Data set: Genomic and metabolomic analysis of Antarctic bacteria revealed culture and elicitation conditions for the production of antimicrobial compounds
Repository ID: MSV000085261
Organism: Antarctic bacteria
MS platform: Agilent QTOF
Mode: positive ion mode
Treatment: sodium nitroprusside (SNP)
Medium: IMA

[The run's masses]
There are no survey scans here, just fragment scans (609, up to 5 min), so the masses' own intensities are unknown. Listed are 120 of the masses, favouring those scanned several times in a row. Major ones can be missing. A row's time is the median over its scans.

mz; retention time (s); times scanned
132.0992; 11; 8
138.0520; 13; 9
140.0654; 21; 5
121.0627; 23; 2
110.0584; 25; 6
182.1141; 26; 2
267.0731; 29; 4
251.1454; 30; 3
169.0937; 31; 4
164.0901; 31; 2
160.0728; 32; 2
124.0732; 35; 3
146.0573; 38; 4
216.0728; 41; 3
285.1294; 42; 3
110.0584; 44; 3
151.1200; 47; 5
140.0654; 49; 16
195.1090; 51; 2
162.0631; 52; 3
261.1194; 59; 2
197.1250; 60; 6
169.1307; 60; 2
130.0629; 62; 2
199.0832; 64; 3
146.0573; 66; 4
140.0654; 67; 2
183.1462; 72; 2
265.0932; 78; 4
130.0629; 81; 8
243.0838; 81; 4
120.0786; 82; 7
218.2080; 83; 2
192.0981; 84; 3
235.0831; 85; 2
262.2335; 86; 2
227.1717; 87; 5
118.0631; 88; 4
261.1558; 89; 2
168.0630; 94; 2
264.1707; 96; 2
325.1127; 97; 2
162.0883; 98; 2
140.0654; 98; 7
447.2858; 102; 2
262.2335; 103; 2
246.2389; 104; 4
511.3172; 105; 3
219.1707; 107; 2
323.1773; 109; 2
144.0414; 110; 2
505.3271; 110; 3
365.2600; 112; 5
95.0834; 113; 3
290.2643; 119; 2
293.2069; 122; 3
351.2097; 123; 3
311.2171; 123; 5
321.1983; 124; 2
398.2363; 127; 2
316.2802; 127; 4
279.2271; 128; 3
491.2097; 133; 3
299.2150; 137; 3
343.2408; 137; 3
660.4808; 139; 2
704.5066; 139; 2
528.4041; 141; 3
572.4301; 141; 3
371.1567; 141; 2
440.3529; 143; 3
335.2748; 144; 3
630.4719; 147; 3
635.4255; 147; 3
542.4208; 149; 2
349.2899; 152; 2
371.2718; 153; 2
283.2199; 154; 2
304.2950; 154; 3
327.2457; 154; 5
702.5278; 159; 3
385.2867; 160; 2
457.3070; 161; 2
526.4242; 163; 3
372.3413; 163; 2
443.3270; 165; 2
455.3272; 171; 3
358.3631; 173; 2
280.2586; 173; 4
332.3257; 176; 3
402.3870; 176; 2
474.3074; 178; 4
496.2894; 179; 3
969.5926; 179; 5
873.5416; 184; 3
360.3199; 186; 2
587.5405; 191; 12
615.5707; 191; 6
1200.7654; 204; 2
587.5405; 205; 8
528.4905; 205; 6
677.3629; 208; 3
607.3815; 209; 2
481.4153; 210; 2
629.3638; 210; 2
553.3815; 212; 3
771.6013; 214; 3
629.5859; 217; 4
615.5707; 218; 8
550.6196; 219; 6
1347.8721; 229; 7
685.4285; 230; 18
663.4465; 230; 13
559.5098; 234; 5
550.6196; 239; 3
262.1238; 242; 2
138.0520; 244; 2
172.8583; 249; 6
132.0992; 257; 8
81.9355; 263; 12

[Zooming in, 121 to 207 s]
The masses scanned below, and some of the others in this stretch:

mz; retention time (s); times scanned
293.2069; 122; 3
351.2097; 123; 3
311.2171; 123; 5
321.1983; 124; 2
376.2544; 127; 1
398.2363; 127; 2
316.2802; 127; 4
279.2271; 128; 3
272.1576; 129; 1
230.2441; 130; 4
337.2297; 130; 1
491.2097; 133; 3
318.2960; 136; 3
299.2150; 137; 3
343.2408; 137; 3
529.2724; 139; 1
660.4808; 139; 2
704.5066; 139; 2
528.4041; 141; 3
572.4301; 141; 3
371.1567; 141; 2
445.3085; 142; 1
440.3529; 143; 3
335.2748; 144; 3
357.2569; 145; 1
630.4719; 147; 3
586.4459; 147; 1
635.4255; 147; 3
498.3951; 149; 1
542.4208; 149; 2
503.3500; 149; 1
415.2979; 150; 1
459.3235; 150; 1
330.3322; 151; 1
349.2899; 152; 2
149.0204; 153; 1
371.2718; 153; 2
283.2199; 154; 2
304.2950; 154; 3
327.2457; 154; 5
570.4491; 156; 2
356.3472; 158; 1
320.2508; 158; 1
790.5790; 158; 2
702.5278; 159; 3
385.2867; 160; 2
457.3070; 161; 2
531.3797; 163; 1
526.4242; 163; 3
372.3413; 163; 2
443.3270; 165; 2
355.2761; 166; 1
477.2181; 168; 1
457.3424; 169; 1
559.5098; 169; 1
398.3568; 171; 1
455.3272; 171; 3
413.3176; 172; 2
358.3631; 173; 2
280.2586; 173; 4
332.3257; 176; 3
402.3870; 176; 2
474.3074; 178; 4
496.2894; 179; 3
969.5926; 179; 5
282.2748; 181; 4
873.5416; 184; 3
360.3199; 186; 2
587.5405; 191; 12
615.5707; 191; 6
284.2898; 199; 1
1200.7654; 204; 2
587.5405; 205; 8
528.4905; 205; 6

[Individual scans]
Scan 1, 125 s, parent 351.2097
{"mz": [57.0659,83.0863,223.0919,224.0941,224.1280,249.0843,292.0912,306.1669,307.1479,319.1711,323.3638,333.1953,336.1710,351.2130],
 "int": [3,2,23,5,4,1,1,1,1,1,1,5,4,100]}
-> Low-mass fragments fit 83.0863 C6H11+. Ranked ion formulas (unconfirmed): C15H31N2O7+ 0.33.

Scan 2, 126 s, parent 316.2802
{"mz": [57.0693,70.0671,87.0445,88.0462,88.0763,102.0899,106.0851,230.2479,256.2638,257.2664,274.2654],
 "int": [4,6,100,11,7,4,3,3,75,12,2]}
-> Tentatively 2-[dodecyl(2-hydroxyethyl)amino]ethyl acetate, CCCCCCCCCCCCN(CCO)CCOC(C)=O or a related isomer (C18H37NO3, [M+H]+). Estimated probability 0.58.
Peak formulas, by exact mass:
- 57.0693 C4H9+
- 87.0445 C4H7O2+
- 88.0763 C4H10NO+
- 102.0899 C5H12NO+
- 256.2638 C16H34NO+ loss of C2H4O2

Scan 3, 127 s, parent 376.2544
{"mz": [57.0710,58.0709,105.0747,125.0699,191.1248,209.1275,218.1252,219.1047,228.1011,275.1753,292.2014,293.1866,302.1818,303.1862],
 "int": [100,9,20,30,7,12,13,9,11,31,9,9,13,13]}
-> [M+H]+ of C21H33N3O3, probably CC(C)(C)C(=O)Nc1cc(NC(=O)C(C)(C)C)cc(NC(=O)C(C)(C)C)c1. Estimated probability 0.71. Class: Benzene and substituted derivatives.
Peak formulas, by exact mass:
- 57.0710 C4H9+ (piece *C(C)(C)C)
- 125.0699 C6H9N2O+
- 209.1275 C11H17N2O2+
- 275.1753 C16H23N2O2+ (piece *c1cc(NC(=O)C(C)(C)C)cc(NC(=O)C(C)(C)C)c1)
- 292.2014 C16H26N3O2+ (piece *Nc1cc(NC(=O)C(C)(C)C)cc(NC(=O)C(C)(C)C)c1)
Possible structures for C21H33N3O3 [M+H]+ (probability):
- CC(C)(C)C(=O)Nc1cc(NC(=O)C(C)(C)C)cc(NC(=O)C(C)(C)C)c1 (0.71)
- none of these (0.29)

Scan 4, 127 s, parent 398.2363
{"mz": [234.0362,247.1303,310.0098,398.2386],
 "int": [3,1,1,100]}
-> Comes out with scan 3, and the two masses fit one molecule, C21H33N3O3, as [M+H]+ there and [M+Na]+ here. So this ion is probably C21H33N3NaO3+.

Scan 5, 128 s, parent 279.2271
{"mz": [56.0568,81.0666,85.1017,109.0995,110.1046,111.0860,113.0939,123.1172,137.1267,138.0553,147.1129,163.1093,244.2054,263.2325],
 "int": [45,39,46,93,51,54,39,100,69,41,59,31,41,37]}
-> Composition C16H32NaO2+; not identified further. Another ion of the same compound would help confirm this.

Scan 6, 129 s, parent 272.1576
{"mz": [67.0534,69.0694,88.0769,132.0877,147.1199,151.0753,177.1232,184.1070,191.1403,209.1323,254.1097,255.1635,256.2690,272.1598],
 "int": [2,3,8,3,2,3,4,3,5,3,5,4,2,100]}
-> Low-mass fragments fit 88.0769 C4H10NO+, 69.0694 C5H9+.

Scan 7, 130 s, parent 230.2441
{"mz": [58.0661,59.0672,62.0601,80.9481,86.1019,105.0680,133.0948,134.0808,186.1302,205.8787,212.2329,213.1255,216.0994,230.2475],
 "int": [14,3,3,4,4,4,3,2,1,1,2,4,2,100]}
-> Neutral losses: H2O to 212.2329.

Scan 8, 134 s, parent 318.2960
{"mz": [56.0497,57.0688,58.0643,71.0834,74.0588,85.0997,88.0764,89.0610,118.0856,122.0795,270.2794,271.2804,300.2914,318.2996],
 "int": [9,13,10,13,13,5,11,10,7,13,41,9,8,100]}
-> Tentatively N,N-bis(2-hydroxyethyl)tetradecan-1-amine oxide, CCCCCCCCCCCCCC[N+]([O-])(CCO)CCO or a related isomer (C18H39NO3, [M+H]+). Estimated probability 0.67.
Peak formulas, by exact mass:
- 56.0497 C3H6N+
- 57.0688 C4H9+
- 58.0643 C3H8N+
- 74.0588 C3H8NO+
- 85.0997 C6H13+
- 88.0764 C4H10NO+
- 118.0856 C5H12NO2+
- 122.0795 C4H12NO3+
- 270.2794 C17H36NO+ loss of CH4O2
- 300.2914 C18H38NO2+ loss of H2O
- 318.2996 C18H40NO3+ precursor

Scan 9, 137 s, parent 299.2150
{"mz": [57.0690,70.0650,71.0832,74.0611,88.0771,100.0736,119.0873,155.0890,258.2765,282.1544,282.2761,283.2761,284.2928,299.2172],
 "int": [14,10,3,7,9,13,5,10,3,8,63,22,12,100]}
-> Low-mass fragments fit 74.0611 C3H8NO+, 70.0650 C4H8N+, 57.0690 C4H9+.

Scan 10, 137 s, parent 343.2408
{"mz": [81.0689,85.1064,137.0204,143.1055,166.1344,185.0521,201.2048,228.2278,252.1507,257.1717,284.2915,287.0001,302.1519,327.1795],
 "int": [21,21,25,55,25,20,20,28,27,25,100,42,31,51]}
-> Ion formula probably C17H36NaO5+. Another ion of the same compound would help confirm this.

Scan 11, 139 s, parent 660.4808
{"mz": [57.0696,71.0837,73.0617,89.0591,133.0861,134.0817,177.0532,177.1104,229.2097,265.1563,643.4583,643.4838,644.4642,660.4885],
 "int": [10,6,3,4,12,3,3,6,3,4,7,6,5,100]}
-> Ion formula probably C32H70NO12+. This scan alone may not settle the call. Estimated probability 0.71.
Peak formulas, by exact mass:
- 57.0696 C4H9+
- 71.0837 C5H11+
- 89.0591 C4H9O2+
- 133.0861 C6H13O3+
- 177.0532 C10H9O3+
- 177.1104 C8H17O4+
- 265.1563 C19H21O+
- 643.4583 C32H67O12+ loss of NH3
- 660.4885 C32H70NO12+ precursor

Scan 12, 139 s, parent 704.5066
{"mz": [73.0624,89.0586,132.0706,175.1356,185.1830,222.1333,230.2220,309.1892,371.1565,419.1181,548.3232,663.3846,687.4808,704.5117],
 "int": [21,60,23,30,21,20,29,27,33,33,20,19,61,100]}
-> Ion formula probably C34H74NO13+. This scan alone may not settle the call.

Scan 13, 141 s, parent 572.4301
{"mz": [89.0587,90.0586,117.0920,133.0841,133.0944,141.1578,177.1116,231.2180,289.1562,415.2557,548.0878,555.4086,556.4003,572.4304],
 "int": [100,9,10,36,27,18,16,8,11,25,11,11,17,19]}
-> Likely formula C28H58O10 ([M+NH4]+, ion C28H62NO10+). This scan alone may not settle the call. Estimated probability 0.78.
Peak formulas, by exact mass:
- 89.0587 C4H9O2+
- 117.0920 C6H13O2+
- 133.0841 C6H13O3+
- 177.1116 C8H17O4+
- 415.2557 C18H39O10+
- 555.4086 C28H59O10+ loss of NH3
- 556.4003 C27H58NO10+ loss of CH4
- 572.4304 C28H62NO10+ precursor
Possible structures for C28H58O10 [M+NH4]+ (probability):
- CCCCCCCCCCOCCOCCOCCOCCOCCOCCOCCOCCOCCO (0.39)
- CC(C)CCCCCCCOCCOCCOCCOCCOCCOCCOCCOCCOCCO (0.03)
- none of these (0.58)

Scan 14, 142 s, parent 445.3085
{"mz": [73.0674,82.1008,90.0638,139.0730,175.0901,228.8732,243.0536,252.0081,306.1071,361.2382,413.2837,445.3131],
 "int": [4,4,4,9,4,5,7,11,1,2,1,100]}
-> Composition C22H46NaO7+; not identified further. Another ion of the same compound would help confirm this.

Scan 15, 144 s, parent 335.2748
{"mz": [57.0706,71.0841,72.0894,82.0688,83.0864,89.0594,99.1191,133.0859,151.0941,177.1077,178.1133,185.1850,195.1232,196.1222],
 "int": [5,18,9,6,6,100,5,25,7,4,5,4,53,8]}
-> Tentatively 2-[2-[2-(2-decoxyethoxy)ethoxy]ethoxy]ethanol, CCCCCCCCCCOCCOCCOCCOCCO or a related isomer (C18H38O5, [M+H]+). Estimated probability 0.53. Class: Organooxygen compounds.
Peak formulas, by exact mass:
- 57.0706 C4H9+
- 71.0841 C5H11+
- 83.0864 C6H11+
- 195.1232 C8H19O5+

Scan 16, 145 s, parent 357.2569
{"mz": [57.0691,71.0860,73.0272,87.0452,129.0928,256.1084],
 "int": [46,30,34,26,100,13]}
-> Comes out with scan 15, and together they fit one molecule, C18H38O5, as [M+H]+ there and [M+Na]+ here. The ion is then C18H38NaO5+.
Peak formulas, by exact mass:
- 57.0691 C4H9+
- 71.0860 C5H11+
- 73.0272 C3H5O2+
- 87.0452 C4H7O2+

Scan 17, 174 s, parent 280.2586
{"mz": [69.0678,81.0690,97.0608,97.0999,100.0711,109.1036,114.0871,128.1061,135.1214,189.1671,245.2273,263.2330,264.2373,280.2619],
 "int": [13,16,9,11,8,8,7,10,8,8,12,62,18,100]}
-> Neutral losses: NH3 to 263.2330.

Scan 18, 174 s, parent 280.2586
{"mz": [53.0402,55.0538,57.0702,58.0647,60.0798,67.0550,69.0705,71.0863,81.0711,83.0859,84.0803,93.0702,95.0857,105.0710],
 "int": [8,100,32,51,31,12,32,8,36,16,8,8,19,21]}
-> Low-mass fragments fit 71.0863 C5H11+, 69.0705 C5H9+, 67.0550 C5H7+, 60.0798 C3H10N+, 58.0647 C3H8N+, 57.0702 C4H9+, 55.0538 C4H7+.

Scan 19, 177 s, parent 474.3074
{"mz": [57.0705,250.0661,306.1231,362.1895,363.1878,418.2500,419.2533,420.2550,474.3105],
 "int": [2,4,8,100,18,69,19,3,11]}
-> Ion formula probably C28H45NO3P+. Estimated probability 0.53.
Peak formulas, by exact mass:
- 306.1231 C16H21NO3P+
- 362.1895 C20H29NO3P+
- 418.2500 C24H37NO3P+ loss of C4H8
- 474.3105 C28H45NO3P+ precursor
Possible structures for C28H44NO3P [M+H]+ (probability):
- CC(C)(C)c1ccc(OP(N)(=O)Oc2ccc(C(C)(C)C)cc2C(C)(C)C)c(C(C)(C)C)c1 (in silico) (0.13)
- none of these (0.87)

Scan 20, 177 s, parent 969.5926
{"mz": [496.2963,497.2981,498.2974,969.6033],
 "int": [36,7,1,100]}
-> Ion formula probably C56H88N2NaO6P2+. Another ion of the same compound would help confirm this. Estimated probability 0.75.

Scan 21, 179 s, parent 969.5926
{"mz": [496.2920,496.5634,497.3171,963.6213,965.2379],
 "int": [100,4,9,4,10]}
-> Ion formula probably C56H88N2NaO6P2+. Another ion of the same compound would help confirm this. Estimated probability 0.78.

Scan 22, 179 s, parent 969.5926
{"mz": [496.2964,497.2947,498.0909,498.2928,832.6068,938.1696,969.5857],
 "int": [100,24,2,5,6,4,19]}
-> Ion formula probably C56H88N2NaO6P2+. Another ion of the same compound would help confirm this. Estimated probability 0.77.

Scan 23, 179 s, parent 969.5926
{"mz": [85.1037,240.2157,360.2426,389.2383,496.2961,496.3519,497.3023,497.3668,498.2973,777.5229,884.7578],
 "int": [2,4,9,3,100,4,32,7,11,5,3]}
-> Ion formula probably C56H88N2NaO6P2+. Another ion of the same compound would help confirm this. Estimated probability 0.77.

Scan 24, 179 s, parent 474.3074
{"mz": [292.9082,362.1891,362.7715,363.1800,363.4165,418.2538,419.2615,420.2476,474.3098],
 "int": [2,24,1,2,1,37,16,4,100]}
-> Ion formula probably C28H45NO3P+. This scan alone may not settle the call.

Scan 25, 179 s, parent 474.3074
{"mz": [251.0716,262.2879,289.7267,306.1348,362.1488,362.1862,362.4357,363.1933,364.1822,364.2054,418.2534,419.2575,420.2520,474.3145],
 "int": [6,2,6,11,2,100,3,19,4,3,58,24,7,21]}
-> Ion formula probably C28H45NO3P+. Estimated probability 0.53.
Peak formulas, by exact mass:
- 362.1862 C20H29NO3P+
- 418.2534 C24H37NO3P+ loss of C4H8
- 474.3145 C28H45NO3P+ precursor
Possible structures for C28H44NO3P [M+H]+ (probability):
- CC(C)(C)c1ccc(OP(N)(=O)Oc2ccc(C(C)(C)C)cc2C(C)(C)C)c(C(C)(C)C)c1 (in silico) (0.13)
- none of these (0.87)

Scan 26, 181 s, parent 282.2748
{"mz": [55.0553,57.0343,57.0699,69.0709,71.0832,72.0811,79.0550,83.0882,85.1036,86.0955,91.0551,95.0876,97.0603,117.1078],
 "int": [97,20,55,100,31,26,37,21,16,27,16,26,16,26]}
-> Low-mass fragments fit 79.0550 C6H7+, 72.0811 C4H10N+, 69.0709 C5H9+, 57.0699 C4H9+, 57.0343 C3H5O+, 55.0553 C4H7+.

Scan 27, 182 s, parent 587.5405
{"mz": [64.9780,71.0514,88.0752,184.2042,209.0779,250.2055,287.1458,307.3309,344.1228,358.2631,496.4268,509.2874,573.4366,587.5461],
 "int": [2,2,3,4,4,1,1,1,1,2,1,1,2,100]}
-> Composition C36H72N2NaO2+; not identified further. Another ion of the same compound would help confirm this.

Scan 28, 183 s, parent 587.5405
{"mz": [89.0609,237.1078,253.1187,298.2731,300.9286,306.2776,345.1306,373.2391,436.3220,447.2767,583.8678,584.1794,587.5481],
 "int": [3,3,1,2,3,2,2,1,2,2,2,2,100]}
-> Ion formula probably C36H72N2NaO2+. Another ion of the same compound would help confirm this.

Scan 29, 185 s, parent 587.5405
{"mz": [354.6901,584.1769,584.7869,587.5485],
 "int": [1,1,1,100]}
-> Composition C36H72N2NaO2+; not identified further. Another ion of the same compound would help confirm this.

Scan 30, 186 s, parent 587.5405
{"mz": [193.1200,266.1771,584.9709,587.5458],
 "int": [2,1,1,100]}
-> Likely formula C36H72N2O2 ([M+Na]+, ion C36H72N2NaO2+). Another ion of the same compound would help confirm this. Estimated probability 0.85.

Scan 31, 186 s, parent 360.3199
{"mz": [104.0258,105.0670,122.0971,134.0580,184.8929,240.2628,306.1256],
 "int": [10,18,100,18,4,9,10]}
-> Ion formula probably C22H43NNaO+. Another ion of the same compound would help confirm this. Estimated probability 0.63.
Peak formulas, by exact mass:
- 122.0971 C8H12N+

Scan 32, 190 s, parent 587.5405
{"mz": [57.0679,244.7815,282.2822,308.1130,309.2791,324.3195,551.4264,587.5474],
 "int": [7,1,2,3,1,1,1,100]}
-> Composition C36H72N2NaO2+; not identified further. Another ion of the same compound would help confirm this.

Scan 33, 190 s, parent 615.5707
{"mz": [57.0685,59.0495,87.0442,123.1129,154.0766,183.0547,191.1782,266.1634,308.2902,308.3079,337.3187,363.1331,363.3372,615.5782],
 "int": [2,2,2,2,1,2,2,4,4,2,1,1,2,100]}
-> Possibly a dimer of the ion at 308.2902. Low-mass fragments fit 87.0442 C4H7O2+, 59.0495 C3H7O+, 57.0685 C4H9+.

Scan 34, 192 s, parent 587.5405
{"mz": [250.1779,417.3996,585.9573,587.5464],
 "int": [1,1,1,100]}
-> Composition C36H72N2NaO2+; not identified further. Another ion of the same compound would help confirm this.

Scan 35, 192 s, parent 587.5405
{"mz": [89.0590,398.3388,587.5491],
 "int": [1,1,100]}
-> Likely formula C36H72N2O2 ([M+Na]+, ion C36H72N2NaO2+). Another ion of the same compound would help confirm this. Estimated probability 0.75.

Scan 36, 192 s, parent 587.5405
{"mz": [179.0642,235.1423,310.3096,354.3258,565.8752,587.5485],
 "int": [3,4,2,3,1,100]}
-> Composition C36H72N2NaO2+; not identified further. Another ion of the same compound would help confirm this.

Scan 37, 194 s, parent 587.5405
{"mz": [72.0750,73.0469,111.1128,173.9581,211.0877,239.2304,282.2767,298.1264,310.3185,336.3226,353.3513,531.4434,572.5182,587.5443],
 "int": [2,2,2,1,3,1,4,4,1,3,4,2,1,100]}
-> Ion formula probably C36H72N2NaO2+. Another ion of the same compound would help confirm this.

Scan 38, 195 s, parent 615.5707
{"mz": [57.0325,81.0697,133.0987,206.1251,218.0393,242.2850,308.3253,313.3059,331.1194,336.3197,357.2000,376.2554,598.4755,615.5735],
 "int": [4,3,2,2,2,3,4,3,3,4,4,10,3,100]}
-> Low-mass fragments fit 57.0325 C3H5O+.

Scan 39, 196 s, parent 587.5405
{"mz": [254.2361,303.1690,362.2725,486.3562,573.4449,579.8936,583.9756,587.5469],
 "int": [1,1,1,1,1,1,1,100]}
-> Composition C36H72N2NaO2+; not identified further. Another ion of the same compound would help confirm this.

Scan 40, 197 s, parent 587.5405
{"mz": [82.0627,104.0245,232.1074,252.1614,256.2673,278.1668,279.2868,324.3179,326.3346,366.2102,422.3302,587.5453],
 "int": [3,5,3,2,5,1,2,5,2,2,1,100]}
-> Composition C36H72N2NaO2+; not identified further. Another ion of the same compound would help confirm this.

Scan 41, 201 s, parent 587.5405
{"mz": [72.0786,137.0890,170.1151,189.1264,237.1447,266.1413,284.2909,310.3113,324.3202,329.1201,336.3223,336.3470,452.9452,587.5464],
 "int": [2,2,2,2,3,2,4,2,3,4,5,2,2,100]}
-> Tentatively N-[2-(hexadecanoylamino)ethyl]octadecanamide, CCCCCCCCCCCCCCCCCC(=O)NCCNC(=O)CCCCCCCCCCCCCCC or a related isomer (C36H72N2O2, [M+Na]+). Another ion of the same compound would help confirm this. Estimated probability 0.58.
Peak formulas, by exact mass:
- 170.1151 C7H17NNaO2+
- 189.1264 C13H17O+
- 284.2909 C18H38NO+
- 310.3113 C20H40NO+
- 587.5464 C36H72N2NaO2+ precursor

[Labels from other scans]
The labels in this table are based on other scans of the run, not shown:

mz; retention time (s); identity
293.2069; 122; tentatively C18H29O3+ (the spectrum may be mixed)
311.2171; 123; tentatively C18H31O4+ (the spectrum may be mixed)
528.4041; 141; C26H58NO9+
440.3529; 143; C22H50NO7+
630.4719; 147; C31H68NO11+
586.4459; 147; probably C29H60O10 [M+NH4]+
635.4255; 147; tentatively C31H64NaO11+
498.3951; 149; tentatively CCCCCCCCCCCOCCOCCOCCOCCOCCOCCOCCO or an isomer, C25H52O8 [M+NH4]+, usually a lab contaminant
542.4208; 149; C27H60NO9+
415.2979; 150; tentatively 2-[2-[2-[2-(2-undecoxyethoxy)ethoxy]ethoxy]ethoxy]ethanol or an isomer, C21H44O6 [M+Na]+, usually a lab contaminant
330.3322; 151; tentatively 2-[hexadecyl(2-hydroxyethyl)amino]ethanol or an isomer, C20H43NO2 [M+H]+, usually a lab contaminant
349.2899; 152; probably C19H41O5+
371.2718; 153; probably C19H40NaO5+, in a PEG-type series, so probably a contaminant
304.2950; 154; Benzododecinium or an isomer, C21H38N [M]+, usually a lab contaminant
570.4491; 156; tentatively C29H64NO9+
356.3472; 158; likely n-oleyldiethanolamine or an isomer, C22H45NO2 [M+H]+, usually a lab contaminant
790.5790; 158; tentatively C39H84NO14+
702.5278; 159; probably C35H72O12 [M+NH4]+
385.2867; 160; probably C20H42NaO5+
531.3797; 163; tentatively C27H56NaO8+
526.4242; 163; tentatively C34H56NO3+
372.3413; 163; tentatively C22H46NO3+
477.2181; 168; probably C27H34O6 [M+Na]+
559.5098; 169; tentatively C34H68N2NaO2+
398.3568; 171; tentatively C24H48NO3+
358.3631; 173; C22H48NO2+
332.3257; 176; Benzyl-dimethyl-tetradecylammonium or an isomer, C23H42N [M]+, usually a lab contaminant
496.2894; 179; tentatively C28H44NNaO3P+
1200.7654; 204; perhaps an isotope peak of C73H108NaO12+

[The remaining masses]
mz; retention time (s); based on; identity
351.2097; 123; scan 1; unlabelled
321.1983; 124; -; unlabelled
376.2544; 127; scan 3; likely CC(C)(C)C(=O)Nc1cc(NC(=O)C(C)(C)C)cc(NC(=O)C(C)(C)C)c1, C21H33N3O3 [M+H]+, usually a lab contaminant
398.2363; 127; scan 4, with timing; probably [M+Na]+ of the molecule that gives 376.2544 (C21H33N3O3), usually a lab contaminant
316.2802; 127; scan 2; tentatively 2-[dodecyl(2-hydroxyethyl)amino]ethyl acetate or an isomer, C18H37NO3 [M+H]+, usually a lab contaminant
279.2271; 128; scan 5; probably C16H32NaO2+
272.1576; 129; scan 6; unlabelled
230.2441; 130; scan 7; unlabelled
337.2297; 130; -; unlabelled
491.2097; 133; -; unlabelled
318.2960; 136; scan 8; tentatively N,N-bis(2-hydroxyethyl)tetradecan-1-amine oxide or an isomer, C18H39NO3 [M+H]+, usually a lab contaminant
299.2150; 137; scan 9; unlabelled
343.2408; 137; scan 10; tentatively C17H36NaO5+
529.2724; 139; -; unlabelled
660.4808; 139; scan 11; tentatively C32H70NO12+
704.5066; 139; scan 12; tentatively C34H74NO13+
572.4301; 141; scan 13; probably C28H58O10 [M+NH4]+
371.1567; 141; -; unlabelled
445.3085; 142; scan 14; probably C22H46NaO7+
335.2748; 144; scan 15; tentatively 2-[2-[2-(2-decoxyethoxy)ethoxy]ethoxy]ethanol or an isomer, C18H38O5 [M+H]+, usually a lab contaminant
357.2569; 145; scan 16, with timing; probably [M+Na]+ of the molecule that gives 335.2748 (C18H38O5), usually a lab contaminant
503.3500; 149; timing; probably [M+Na]+ of the molecule that gives 498.3951 (tentatively CCCCCCCCCCCOCCOCCOCCOCCOCCOCCOCCO or an isomer), usually a lab contaminant
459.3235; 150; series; probably a PEG-type polymer or detergent, one of a series with steps of C2H4O
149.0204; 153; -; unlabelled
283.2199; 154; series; probably a PEG-type polymer or detergent, one of a series with steps of C2H4O
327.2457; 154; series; probably a PEG-type polymer or detergent, one of a series with steps of C2H4O
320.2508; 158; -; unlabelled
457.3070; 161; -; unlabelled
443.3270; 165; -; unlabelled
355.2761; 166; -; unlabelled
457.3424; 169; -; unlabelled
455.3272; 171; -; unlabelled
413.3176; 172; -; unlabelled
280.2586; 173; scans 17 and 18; unlabelled
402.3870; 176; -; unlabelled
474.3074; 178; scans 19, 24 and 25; tentatively C28H45NO3P+
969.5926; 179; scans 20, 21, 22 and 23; tentatively C56H88N2NaO6P2+
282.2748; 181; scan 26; unlabelled
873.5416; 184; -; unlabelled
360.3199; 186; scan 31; tentatively C22H43NNaO+
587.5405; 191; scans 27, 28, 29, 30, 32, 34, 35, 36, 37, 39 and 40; probably C36H72N2O2 [M+Na]+
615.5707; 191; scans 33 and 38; unlabelled
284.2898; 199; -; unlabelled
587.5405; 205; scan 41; tentatively N-[2-(hexadecanoylamino)ethyl]octadecanamide or an isomer, C36H72N2O2 [M+Na]+, usually a lab contaminant
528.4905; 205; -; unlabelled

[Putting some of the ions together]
- At 127 s, 2 masses probably come from one molecule, likely CC(C)(C)C(=O)Nc1cc(NC(=O)C(C)(C)C)cc(NC(=O)C(C)(C)C)c1 (C21H33N3O3), usually a lab contaminant: 376.2544 [M+H]+ and 398.2363 [M+Na]+.
- At 144 s, 2 masses probably come from one molecule, tentatively 2-[2-[2-(2-decoxyethoxy)ethoxy]ethoxy]ethanol or an isomer (C18H38O5), usually a lab contaminant: 335.2748 [M+H]+ and 357.2569 [M+Na]+.
- At 149 s, 2 masses probably come from one molecule, tentatively CCCCCCCCCCCOCCOCCOCCOCCOCCOCCOCCO or an isomer (C25H52O8), usually a lab contaminant: 498.3951 [M+NH4]+ and 503.3500 [M+Na]+.